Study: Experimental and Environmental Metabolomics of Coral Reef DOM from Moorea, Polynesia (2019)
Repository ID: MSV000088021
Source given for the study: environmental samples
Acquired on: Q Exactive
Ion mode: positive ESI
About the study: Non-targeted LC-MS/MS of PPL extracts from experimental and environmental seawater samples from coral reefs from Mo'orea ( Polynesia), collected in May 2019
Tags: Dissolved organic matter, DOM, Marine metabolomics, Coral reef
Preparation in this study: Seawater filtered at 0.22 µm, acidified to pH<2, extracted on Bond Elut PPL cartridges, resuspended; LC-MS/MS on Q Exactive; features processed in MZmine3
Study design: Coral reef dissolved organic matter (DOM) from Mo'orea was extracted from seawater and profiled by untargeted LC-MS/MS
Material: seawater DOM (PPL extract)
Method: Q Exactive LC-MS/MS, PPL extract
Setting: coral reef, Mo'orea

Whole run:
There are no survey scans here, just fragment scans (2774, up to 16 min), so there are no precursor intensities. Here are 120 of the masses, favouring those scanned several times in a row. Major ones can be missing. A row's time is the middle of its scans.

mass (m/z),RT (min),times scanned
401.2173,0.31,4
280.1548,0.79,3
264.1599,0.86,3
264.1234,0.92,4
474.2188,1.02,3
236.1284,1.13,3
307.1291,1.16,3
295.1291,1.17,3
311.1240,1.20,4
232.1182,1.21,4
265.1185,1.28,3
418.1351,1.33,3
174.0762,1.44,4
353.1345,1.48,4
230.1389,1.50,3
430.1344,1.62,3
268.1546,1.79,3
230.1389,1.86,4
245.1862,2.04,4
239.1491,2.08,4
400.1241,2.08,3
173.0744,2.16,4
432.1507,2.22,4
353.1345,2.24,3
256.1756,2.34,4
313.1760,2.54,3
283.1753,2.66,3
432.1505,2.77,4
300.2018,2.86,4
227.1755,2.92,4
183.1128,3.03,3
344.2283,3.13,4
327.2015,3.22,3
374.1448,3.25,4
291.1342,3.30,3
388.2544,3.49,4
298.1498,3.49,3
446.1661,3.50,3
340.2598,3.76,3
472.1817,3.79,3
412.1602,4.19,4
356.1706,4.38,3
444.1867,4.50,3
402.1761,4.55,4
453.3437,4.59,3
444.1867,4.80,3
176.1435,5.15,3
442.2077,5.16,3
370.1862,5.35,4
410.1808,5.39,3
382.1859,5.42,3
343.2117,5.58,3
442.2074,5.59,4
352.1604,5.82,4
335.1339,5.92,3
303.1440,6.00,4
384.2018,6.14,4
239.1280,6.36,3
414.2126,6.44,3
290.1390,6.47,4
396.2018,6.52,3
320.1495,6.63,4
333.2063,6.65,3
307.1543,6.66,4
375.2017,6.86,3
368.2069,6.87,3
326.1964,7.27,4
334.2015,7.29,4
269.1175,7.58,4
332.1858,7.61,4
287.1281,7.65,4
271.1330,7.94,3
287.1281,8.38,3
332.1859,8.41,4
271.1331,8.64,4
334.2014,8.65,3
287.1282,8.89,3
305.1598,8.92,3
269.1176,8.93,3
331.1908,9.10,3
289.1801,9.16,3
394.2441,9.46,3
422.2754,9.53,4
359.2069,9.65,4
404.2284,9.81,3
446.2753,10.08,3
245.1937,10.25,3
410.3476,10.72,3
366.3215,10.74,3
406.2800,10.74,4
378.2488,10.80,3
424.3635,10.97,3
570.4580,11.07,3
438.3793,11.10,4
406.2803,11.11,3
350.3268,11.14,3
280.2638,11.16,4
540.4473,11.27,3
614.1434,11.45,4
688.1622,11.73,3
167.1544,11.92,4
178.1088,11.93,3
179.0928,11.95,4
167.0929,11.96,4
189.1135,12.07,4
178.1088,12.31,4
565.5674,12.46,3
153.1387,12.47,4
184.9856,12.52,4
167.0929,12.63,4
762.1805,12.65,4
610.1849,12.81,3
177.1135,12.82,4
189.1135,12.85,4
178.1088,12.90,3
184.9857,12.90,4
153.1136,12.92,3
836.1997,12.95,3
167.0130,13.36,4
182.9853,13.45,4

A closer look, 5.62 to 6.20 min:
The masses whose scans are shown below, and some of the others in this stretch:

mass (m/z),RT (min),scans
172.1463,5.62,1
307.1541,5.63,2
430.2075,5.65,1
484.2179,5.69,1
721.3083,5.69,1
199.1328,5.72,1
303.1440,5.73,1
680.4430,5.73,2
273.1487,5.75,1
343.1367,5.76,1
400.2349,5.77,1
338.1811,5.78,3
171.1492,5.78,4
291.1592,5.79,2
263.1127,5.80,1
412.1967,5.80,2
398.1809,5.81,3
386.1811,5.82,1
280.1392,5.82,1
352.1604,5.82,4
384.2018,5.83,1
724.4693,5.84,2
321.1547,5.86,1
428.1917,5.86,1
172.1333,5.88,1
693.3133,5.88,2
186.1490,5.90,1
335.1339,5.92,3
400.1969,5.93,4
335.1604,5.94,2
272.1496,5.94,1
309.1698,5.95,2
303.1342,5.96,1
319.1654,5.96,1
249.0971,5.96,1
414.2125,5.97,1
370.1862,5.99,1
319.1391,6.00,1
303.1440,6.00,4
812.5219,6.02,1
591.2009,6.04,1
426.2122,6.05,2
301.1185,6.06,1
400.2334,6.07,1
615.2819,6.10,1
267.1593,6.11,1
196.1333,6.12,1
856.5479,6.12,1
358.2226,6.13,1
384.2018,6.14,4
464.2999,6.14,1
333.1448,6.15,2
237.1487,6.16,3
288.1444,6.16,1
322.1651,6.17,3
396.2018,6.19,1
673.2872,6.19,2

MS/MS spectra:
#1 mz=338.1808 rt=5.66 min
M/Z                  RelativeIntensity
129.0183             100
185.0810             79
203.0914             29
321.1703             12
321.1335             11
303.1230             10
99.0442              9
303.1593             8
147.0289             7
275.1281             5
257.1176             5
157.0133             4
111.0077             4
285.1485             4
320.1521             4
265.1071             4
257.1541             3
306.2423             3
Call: Ion C14H28NO8+, likely [M+NH4]+ of C14H24O8; structure open.
Peak formulas, by exact mass:
99.0442 C5H7O2+
111.0077 C5H3O3+
129.0183 C5H5O4+
147.0289 C5H7O5+
157.0133 C6H5O5+
185.0810 C9H13O4+
203.0914 C9H15O5+

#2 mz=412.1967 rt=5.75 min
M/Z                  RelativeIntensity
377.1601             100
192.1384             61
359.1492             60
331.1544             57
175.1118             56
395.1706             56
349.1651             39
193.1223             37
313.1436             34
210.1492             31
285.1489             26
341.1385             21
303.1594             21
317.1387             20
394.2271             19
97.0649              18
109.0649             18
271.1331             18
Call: The ion is C20H30NO8+.
Peak formulas, by exact mass:
97.0649 C6H9O+
109.0649 C7H9O+
175.1118 C12H15O+
192.1384 C12H18NO+
193.1223 C12H17O2+
210.1492 C12H20NO2+
271.1331 C17H19O3+
285.1489 C18H21O3+
303.1594 C18H23O4+
313.1436 C19H21O4+
317.1387 C18H21O5+
331.1544 C19H23O5+
341.1385 C20H21O5+
349.1651 C19H25O6+ (loss of CH5NO2)
359.1492 C20H23O6+ (loss of 2 H2O + NH3)
377.1601 C20H25O7+ (loss of H2O + NH3)
395.1706 C20H27O8+ (loss of NH3)

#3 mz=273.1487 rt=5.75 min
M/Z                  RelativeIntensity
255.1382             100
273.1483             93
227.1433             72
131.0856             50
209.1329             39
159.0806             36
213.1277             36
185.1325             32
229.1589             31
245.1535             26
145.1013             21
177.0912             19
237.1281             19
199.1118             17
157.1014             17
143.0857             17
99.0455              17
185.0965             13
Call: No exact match. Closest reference: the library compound, C=C1C(=O)OC2C1CCC(C)C(CCC(=O)O)C2(C)O ([M+H-2H2O]+ 247.1329), shifted by +26.0157 (+C2H2). Ion formula C17H21O3+. Treat the relationship as a lead only.
Peak formulas, by exact mass:
131.0856 C10H11+
143.0857 C11H11+
145.1013 C11H13+
157.1014 C12H13+
159.0806 C11H11O+
185.0965 C13H13O+ (loss of C4H8O2)
185.1325 C14H17+ (loss of C3H4O3)
199.1118 C14H15O+ (loss of C3H6O2)
209.1329 C16H17+ (loss of CH2O2 + H2O)
213.1277 C15H17O+ (loss of C2H4O2)
227.1433 C16H19O+ (loss of CH2O2)
237.1281 C17H17O+ (loss of 2 H2O)
245.1535 C16H21O2+ (loss of CO)
255.1382 C17H19O2+ (loss of H2O)
273.1483 C17H21O3+ (precursor)

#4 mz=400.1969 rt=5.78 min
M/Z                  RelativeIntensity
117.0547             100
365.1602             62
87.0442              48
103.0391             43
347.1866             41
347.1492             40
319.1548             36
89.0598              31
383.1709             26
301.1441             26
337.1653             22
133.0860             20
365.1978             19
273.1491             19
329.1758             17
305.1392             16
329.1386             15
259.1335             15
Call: Ion C19H30NO8+, likely [M+NH4]+ of C19H26O8; structure open.
Peak formulas, by exact mass:
87.0442 C4H7O2+
89.0598 C4H9O2+
103.0391 C4H7O3+
117.0547 C5H9O3+
133.0860 C6H13O3+
259.1335 C16H19O3+
273.1491 C17H21O3+
301.1441 C18H21O4+
305.1392 C17H21O5+
319.1548 C18H23O5+
329.1386 C19H21O5+
337.1653 C18H25O6+ (loss of CH5NO2)
347.1492 C19H23O6+ (loss of 2 H2O + NH3)
365.1602 C19H25O7+ (loss of H2O + NH3)
383.1709 C19H27O8+ (loss of NH3)

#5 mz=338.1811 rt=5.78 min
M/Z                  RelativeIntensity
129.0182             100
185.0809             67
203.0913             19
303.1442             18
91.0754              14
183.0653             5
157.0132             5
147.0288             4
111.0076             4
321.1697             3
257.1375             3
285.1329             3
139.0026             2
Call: Ion C14H28NO8+, likely [M+NH4]+ of C14H24O8; structure open. Likely class: Carboxylic acids and derivatives.
Peak formulas, by exact mass:
91.0754 C4H11O2+
111.0076 C5H3O3+
129.0182 C5H5O4+
147.0288 C5H7O5+
157.0132 C6H5O5+
183.0653 C9H11O4+
185.0809 C9H13O4+
203.0913 C9H15O5+
303.1442 C14H23O7+ (loss of H2O + NH3)

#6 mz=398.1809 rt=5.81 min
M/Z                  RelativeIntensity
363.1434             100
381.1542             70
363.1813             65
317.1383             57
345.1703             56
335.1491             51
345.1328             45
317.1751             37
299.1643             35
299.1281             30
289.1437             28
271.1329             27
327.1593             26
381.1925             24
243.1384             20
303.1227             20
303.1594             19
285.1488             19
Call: Ion C19H28NO8+, likely [M+NH4]+ of C19H24O8; structure open.
Peak formulas, by exact mass:
243.1384 C16H19O2+
271.1329 C17H19O3+
285.1488 C18H21O3+
289.1437 C17H21O4+
299.1281 C18H19O4+
303.1227 C17H19O5+
303.1594 C18H23O4+ (loss of CH5NO4)
317.1383 C18H21O5+
335.1491 C18H23O6+ (loss of CH5NO2)
345.1328 C19H21O6+ (loss of 2 H2O + NH3)
363.1434 C19H23O7+ (loss of H2O + NH3)
381.1542 C19H25O8+ (loss of NH3)

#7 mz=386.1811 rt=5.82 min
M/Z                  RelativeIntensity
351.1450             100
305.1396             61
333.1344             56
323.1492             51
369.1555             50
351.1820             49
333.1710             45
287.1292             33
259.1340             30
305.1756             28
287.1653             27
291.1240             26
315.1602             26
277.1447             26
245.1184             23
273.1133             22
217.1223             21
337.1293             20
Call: Ion C18H28NO8+, likely [M+NH4]+ of C18H24O8; structure open.
Peak formulas, by exact mass:
217.1223 C14H17O2+
245.1184 C15H17O3+
259.1340 C16H19O3+
273.1133 C16H17O4+
291.1240 C16H19O5+
305.1396 C17H21O5+
323.1492 C17H23O6+ (loss of CH5NO2)
333.1344 C18H21O6+ (loss of 2 H2O + NH3)
337.1293 C17H21O7+
351.1450 C18H23O7+ (loss of H2O + NH3)
369.1555 C18H25O8+ (loss of NH3)

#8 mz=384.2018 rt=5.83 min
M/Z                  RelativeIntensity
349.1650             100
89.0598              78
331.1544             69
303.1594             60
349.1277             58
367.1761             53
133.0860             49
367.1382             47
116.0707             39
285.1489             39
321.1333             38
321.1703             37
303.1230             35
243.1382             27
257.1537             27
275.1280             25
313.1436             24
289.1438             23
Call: The ion is C19H30NO7+.
Peak formulas, by exact mass:
89.0598 C4H9O2+
133.0860 C6H13O3+
243.1382 C16H19O2+
257.1537 C17H21O2+
275.1280 C16H19O4+
285.1489 C18H21O3+
289.1438 C17H21O4+
303.1230 C17H19O5+
303.1594 C18H23O4+
313.1436 C19H21O4+
321.1333 C17H21O6+
321.1703 C18H25O5+ (loss of CH5NO2)
331.1544 C19H23O5+ (loss of 2 H2O + NH3)
349.1650 C19H25O6+ (loss of H2O + NH3)
367.1761 C19H27O7+ (loss of NH3)

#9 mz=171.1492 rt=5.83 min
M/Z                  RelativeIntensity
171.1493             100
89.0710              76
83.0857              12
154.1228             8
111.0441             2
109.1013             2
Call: Ion C9H19N2O+, likely [M+H]+ of C9H18N2O; structure open.
Chance of each structure for C9H18N2O [M+H]+:
9% 2-amino-N-cyclohexylpropanamide, CC(N)C(=O)NC1CCCCC1
5% 3-amino-N-cyclohexylpropanamide, NCCC(=O)NC1CCCCC1
4% 3-(cyclohexylamino)propanamide, NC(=O)CCNC1CCCCC1
82% other
Peak formulas, by exact mass:
83.0857 C6H11+ (loss of C3H8N2O)
89.0710 C3H9N2O+ (loss of C6H10)
154.1228 C9H16NO+ (loss of NH3)
171.1493 C9H19N2O+ (precursor)

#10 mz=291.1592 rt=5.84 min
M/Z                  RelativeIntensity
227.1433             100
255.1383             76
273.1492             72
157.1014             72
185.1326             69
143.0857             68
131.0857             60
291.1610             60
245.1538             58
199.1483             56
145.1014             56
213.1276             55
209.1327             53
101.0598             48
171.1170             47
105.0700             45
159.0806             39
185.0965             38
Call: Level 3: related to the [M+H]+ ion of Burrodin, C=C1C(=O)OC2CC(C)C3C(O)CC(=O)C3(C)CC12, with +C2H2 (+26.0157 Da). Likely C17H22O4, observed as [M+H]+. Treat the relationship as a lead only.
Peak formulas, by exact mass:
105.0700 C8H9+
131.0857 C10H11+
143.0857 C11H11+
145.1014 C11H13+
157.1014 C12H13+
159.0806 C11H11O+
171.1170 C13H15+
185.0965 C13H13O+
185.1326 C14H17+
199.1483 C15H19+ (loss of C2H4O4)
209.1327 C16H17+
213.1276 C15H17O+ (loss of C2H6O3)
227.1433 C16H19O+ (loss of CH2O2 + H2O)
245.1538 C16H21O2+ (loss of CH2O2)
255.1383 C17H19O2+ (loss of 2 H2O)
273.1492 C17H21O3+ (loss of H2O)
291.1610 C17H23O4+ (precursor)

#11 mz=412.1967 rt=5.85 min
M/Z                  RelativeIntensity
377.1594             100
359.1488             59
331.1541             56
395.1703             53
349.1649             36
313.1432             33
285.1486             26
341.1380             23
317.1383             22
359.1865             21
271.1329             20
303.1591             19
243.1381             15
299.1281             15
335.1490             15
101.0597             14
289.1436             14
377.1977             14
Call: Ion C20H30NO8+, likely [M+NH4]+ of C20H26O8; structure open.
Peak formulas, by exact mass:
101.0597 C5H9O2+
243.1381 C16H19O2+
271.1329 C17H19O3+
285.1486 C18H21O3+
289.1436 C17H21O4+
299.1281 C18H19O4+
303.1591 C18H23O4+
313.1432 C19H21O4+
317.1383 C18H21O5+
331.1541 C19H23O5+
335.1490 C18H23O6+ (loss of C2H7NO2)
341.1380 C20H21O5+
349.1649 C19H25O6+ (loss of CH5NO2)
359.1488 C20H23O6+ (loss of 2 H2O + NH3)
377.1594 C20H25O7+ (loss of H2O + NH3)
395.1703 C20H27O8+ (loss of NH3)

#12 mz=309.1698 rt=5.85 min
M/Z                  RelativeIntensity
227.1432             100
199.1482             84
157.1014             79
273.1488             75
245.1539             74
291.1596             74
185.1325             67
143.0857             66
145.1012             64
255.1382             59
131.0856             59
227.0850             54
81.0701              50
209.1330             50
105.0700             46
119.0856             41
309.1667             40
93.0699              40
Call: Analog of Artemisitene (C=C1C(=O)OC2OC3(C)CCC4C(C)CCC1C24OO3); mass difference +28.0313, +C2H4. So [M+H]+ of C17H24O5. The link is tentative.
Peak formulas, by exact mass:
93.0699 C7H9+
105.0700 C8H9+
119.0856 C9H11+
131.0856 C10H11+
143.0857 C11H11+
145.1012 C11H13+
157.1014 C12H13+
185.1325 C14H17+
199.1482 C15H19+
209.1330 C16H17+
227.1432 C16H19O+
245.1539 C16H21O2+ (loss of CH2O2 + H2O)
255.1382 C17H19O2+ (loss of 3 H2O)
273.1488 C17H21O3+ (loss of 2 H2O)
291.1596 C17H23O4+ (loss of H2O)
309.1667 C17H25O5+ (precursor)

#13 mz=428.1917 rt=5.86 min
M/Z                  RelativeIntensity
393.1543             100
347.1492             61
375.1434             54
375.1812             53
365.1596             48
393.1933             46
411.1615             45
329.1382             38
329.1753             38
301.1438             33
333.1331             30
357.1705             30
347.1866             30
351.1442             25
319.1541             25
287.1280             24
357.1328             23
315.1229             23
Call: Ion C20H30NO9+, likely [M+NH4]+ of C20H26O9; structure open.
Peak formulas, by exact mass:
287.1280 C17H19O4+
301.1438 C18H21O4+
315.1229 C18H19O5+
319.1541 C18H23O5+
329.1382 C19H21O5+
333.1331 C18H21O6+
347.1492 C19H23O6+
351.1442 C18H23O7+ (loss of C2H7NO2)
357.1328 C20H21O6+
365.1596 C19H25O7+ (loss of CH5NO2)
375.1434 C20H23O7+ (loss of 2 H2O + NH3)
393.1543 C20H25O8+ (loss of H2O + NH3)

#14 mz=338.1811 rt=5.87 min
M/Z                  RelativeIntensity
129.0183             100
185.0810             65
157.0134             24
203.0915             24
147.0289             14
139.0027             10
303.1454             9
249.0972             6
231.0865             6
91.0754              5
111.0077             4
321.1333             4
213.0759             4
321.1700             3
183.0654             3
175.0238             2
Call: Ion C14H28NO8+, likely [M+NH4]+ of C14H24O8; structure open. Likely class: Carboxylic acids and derivatives.
Peak formulas, by exact mass:
91.0754 C4H11O2+
129.0183 C5H5O4+
147.0289 C5H7O5+
157.0134 C6H5O5+
185.0810 C9H13O4+
203.0915 C9H15O5+
249.0972 C10H17O7+ (loss of C4H11NO)

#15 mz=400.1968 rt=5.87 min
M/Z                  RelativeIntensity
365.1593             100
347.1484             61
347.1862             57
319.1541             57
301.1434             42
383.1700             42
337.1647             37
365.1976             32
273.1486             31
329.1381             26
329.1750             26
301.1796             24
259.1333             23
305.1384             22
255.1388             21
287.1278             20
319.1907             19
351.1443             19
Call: Ion C19H30NO8+, likely [M+NH4]+ of C19H26O8; structure open.
Peak formulas, by exact mass:
255.1388 C17H19O2+
259.1333 C16H19O3+
273.1486 C17H21O3+
287.1278 C17H19O4+
301.1434 C18H21O4+
305.1384 C17H21O5+
319.1541 C18H23O5+
329.1381 C19H21O5+
337.1647 C18H25O6+ (loss of CH5NO2)
347.1484 C19H23O6+ (loss of 2 H2O + NH3)
351.1443 C18H23O7+
365.1593 C19H25O7+ (loss of H2O + NH3)
383.1700 C19H27O8+ (loss of NH3)

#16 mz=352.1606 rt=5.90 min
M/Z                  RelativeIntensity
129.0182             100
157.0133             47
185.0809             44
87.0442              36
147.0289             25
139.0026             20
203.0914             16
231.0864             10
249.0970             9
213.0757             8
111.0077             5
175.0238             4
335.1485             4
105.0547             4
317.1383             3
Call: Ion C14H26NO9+, likely [M+NH4]+ of C14H22O9; structure open. Likely class: Carboxylic acids and derivatives.
Peak formulas, by exact mass:
87.0442 C4H7O2+
111.0077 C5H3O3+
129.0182 C5H5O4+
147.0289 C5H7O5+
157.0133 C6H5O5+
175.0238 C6H7O6+
185.0809 C9H13O4+
203.0914 C9H15O5+
231.0864 C10H15O6+
249.0970 C10H17O7+

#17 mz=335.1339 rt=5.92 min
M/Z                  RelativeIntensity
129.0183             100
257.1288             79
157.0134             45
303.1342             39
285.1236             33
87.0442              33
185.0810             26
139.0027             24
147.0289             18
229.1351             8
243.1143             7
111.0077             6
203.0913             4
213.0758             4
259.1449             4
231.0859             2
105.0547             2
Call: Ion C14H23O9+, likely [M+H]+ of C14H22O9; structure open. Likely class: Carboxylic acids and derivatives.
Peak formulas, by exact mass:
87.0442 C4H7O2+
111.0077 C5H3O3+
129.0183 C5H5O4+
147.0289 C5H7O5+
157.0134 C6H5O5+
185.0810 C9H13O4+
203.0913 C9H15O5+

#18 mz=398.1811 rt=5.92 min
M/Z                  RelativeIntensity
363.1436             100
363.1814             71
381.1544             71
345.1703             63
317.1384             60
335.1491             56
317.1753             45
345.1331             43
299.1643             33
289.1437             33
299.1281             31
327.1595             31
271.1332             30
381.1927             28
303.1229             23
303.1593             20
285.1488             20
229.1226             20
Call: Ion C19H28NO8+, likely [M+NH4]+ of C19H24O8; structure open.
Peak formulas, by exact mass:
229.1226 C15H17O2+
271.1332 C17H19O3+
285.1488 C18H21O3+
289.1437 C17H21O4+
299.1281 C18H19O4+
303.1229 C17H19O5+
303.1593 C18H23O4+ (loss of CH5NO4)
317.1384 C18H21O5+
335.1491 C18H23O6+ (loss of CH5NO2)
345.1331 C19H21O6+ (loss of 2 H2O + NH3)
363.1436 C19H23O7+ (loss of H2O + NH3)
381.1544 C19H25O8+ (loss of NH3)

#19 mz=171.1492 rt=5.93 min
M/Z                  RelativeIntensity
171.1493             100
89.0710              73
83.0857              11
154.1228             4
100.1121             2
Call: Ion C9H19N2O+, likely [M+H]+ of C9H18N2O; structure open.
Chance of each structure for C9H18N2O [M+H]+:
9% 2-amino-N-cyclohexylpropanamide, CC(N)C(=O)NC1CCCCC1
5% 3-amino-N-cyclohexylpropanamide, NCCC(=O)NC1CCCCC1
4% 3-(cyclohexylamino)propanamide, NC(=O)CCNC1CCCCC1
82% other
Peak formulas, by exact mass:
83.0857 C6H11+ (loss of C3H8N2O)
89.0710 C3H9N2O+ (loss of C6H10)
154.1228 C9H16NO+ (loss of NH3)
171.1493 C9H19N2O+ (precursor)

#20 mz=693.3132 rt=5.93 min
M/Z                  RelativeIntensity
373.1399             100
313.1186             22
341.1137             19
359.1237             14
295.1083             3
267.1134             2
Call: Candidate ion formulas, none certain: C36H45N4O10+, score 0.18.

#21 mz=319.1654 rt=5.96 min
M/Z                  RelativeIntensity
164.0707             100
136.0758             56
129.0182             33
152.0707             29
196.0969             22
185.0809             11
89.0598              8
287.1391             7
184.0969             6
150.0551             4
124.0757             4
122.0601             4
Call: The ion is C17H23N2O4+.
Peak formulas, by exact mass:
129.0182 C5H5O4+
136.0758 C8H10NO+
152.0707 C8H10NO2+
164.0707 C9H10NO2+
184.0969 C9H14NO3+
185.0809 C9H13O4+
196.0969 C10H14NO3+
287.1391 C16H19N2O3+ (loss of CH4O)

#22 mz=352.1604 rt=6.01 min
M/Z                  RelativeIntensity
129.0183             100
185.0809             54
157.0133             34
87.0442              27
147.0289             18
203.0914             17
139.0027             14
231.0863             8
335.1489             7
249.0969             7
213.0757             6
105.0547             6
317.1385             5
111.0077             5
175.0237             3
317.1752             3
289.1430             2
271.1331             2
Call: Ion C14H26NO9+, likely [M+NH4]+ of C14H22O9; structure open. Likely class: Carboxylic acids and derivatives.
Peak formulas, by exact mass:
87.0442 C4H7O2+
105.0547 C4H9O3+
111.0077 C5H3O3+
129.0183 C5H5O4+
147.0289 C5H7O5+
157.0133 C6H5O5+
185.0809 C9H13O4+
203.0914 C9H15O5+
231.0863 C10H15O6+
249.0969 C10H17O7+

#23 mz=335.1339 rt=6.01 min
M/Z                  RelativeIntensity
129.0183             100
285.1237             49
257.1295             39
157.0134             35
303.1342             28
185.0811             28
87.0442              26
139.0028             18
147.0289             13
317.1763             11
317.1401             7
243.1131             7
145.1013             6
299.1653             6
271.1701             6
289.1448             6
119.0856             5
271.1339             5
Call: Ion C14H23O9+, likely [M+H]+ of C14H22O9; structure open. Likely class: Carboxylic acids and derivatives.
Peak formulas, by exact mass:
87.0442 C4H7O2+
119.0856 C9H11+
129.0183 C5H5O4+
145.1013 C11H13+
147.0289 C5H7O5+
157.0134 C6H5O5+
185.0811 C9H13O4+

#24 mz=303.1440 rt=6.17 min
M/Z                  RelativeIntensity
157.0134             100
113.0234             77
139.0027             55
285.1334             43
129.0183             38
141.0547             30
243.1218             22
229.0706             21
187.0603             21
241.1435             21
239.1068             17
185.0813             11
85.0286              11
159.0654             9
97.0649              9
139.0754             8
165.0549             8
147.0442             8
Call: The ion is C14H23O7+.
Peak formulas, by exact mass:
85.0286 C4H5O2+
97.0649 C6H9O+
113.0234 C5H5O3+
129.0183 C5H5O4+
139.0754 C8H11O2+
141.0547 C7H9O3+
147.0442 C9H7O2+
157.0134 C6H5O5+
159.0654 C7H11O4+
165.0549 C9H9O3+
185.0813 C9H13O4+
187.0603 C8H11O5+
229.0706 C10H13O6+ (loss of C4H10O)
241.1435 C13H21O4+ (loss of CH2O3)
285.1334 C14H21O6+ (loss of H2O)

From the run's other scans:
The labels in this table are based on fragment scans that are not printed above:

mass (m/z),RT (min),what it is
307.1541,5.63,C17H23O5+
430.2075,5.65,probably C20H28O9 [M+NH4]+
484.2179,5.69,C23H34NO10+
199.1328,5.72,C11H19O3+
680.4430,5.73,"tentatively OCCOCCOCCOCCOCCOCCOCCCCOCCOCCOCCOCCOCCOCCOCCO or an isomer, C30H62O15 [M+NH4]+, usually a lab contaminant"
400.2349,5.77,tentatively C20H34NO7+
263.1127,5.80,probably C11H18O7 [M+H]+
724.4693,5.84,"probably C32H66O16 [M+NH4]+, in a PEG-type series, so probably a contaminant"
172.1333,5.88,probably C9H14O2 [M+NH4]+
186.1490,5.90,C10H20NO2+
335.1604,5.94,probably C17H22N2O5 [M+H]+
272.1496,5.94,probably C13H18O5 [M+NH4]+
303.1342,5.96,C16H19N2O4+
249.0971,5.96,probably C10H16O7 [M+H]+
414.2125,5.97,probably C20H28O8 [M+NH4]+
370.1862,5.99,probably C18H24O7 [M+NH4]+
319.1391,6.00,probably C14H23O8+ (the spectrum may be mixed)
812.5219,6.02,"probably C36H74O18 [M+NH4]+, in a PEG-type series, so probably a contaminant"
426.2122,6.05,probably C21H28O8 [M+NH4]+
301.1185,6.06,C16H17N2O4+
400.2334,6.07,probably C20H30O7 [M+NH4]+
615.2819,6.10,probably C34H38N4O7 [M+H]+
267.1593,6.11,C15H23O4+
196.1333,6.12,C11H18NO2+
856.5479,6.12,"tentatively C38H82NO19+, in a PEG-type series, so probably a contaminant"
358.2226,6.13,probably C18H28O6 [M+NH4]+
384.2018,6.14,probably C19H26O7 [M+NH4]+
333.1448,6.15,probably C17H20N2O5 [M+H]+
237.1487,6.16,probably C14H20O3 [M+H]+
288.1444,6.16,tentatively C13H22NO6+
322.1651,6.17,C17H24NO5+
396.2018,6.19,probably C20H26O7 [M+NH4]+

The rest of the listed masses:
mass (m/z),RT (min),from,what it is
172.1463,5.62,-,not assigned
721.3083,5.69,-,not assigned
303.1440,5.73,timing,probably [M+H-H2O]+ of the molecule that gives 338.1811 (C14H24O8)
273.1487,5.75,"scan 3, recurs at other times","C17H21O3+ (perhaps background, or a peak's tail)"
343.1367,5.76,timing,probably [M+Na]+ of the molecule that gives 338.1811 (C14H24O8)
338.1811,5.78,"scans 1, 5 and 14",probably C14H24O8 [M+NH4]+
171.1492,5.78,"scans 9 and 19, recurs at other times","probably C9H18N2O [M+H]+ (perhaps background, or a peak's tail)"
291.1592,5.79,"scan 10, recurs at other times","probably C17H22O4 [M+H]+ (perhaps background, or a peak's tail)"
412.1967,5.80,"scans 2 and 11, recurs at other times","probably C20H26O8 [M+NH4]+ (perhaps background, or a peak's tail)"
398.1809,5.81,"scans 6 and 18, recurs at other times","probably C19H24O8 [M+NH4]+ (perhaps background, or a peak's tail)"
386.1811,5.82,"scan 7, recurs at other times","probably C18H24O8 [M+NH4]+ (perhaps background, or a peak's tail)"
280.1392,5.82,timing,probably [M+NH4]+ of the molecule that gives 263.1127 (C11H18O7)
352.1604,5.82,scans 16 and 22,probably C14H22O9 [M+NH4]+
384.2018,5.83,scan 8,C19H30NO7+
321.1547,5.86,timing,probably [M+H]+ of the molecule that gives 338.1811 (C14H24O8)
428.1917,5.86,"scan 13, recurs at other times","probably C20H26O9 [M+NH4]+ (perhaps background, or a peak's tail)"
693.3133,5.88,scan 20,not assigned
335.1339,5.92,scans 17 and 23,probably C14H22O9 [M+H]+
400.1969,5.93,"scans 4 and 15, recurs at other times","probably C19H26O8 [M+NH4]+ (perhaps background, or a peak's tail)"
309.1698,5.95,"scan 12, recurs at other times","probably C17H24O5 [M+H]+ (perhaps background, or a peak's tail)"
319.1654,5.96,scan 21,C17H23N2O4+
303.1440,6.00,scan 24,C14H23O7+
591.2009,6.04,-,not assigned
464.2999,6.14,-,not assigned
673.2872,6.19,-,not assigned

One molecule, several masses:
- At 5.78 min, 4 masses probably come from one molecule, C14H24O8: 338.1811 [M+NH4]+, 321.1547 [M+H]+, 343.1367 [M+Na]+ and 303.1440 [M+H-H2O]+.
- At 5.80 min, 2 masses probably come from one molecule, C11H18O7: 263.1127 [M+H]+ and 280.1392 [M+NH4]+.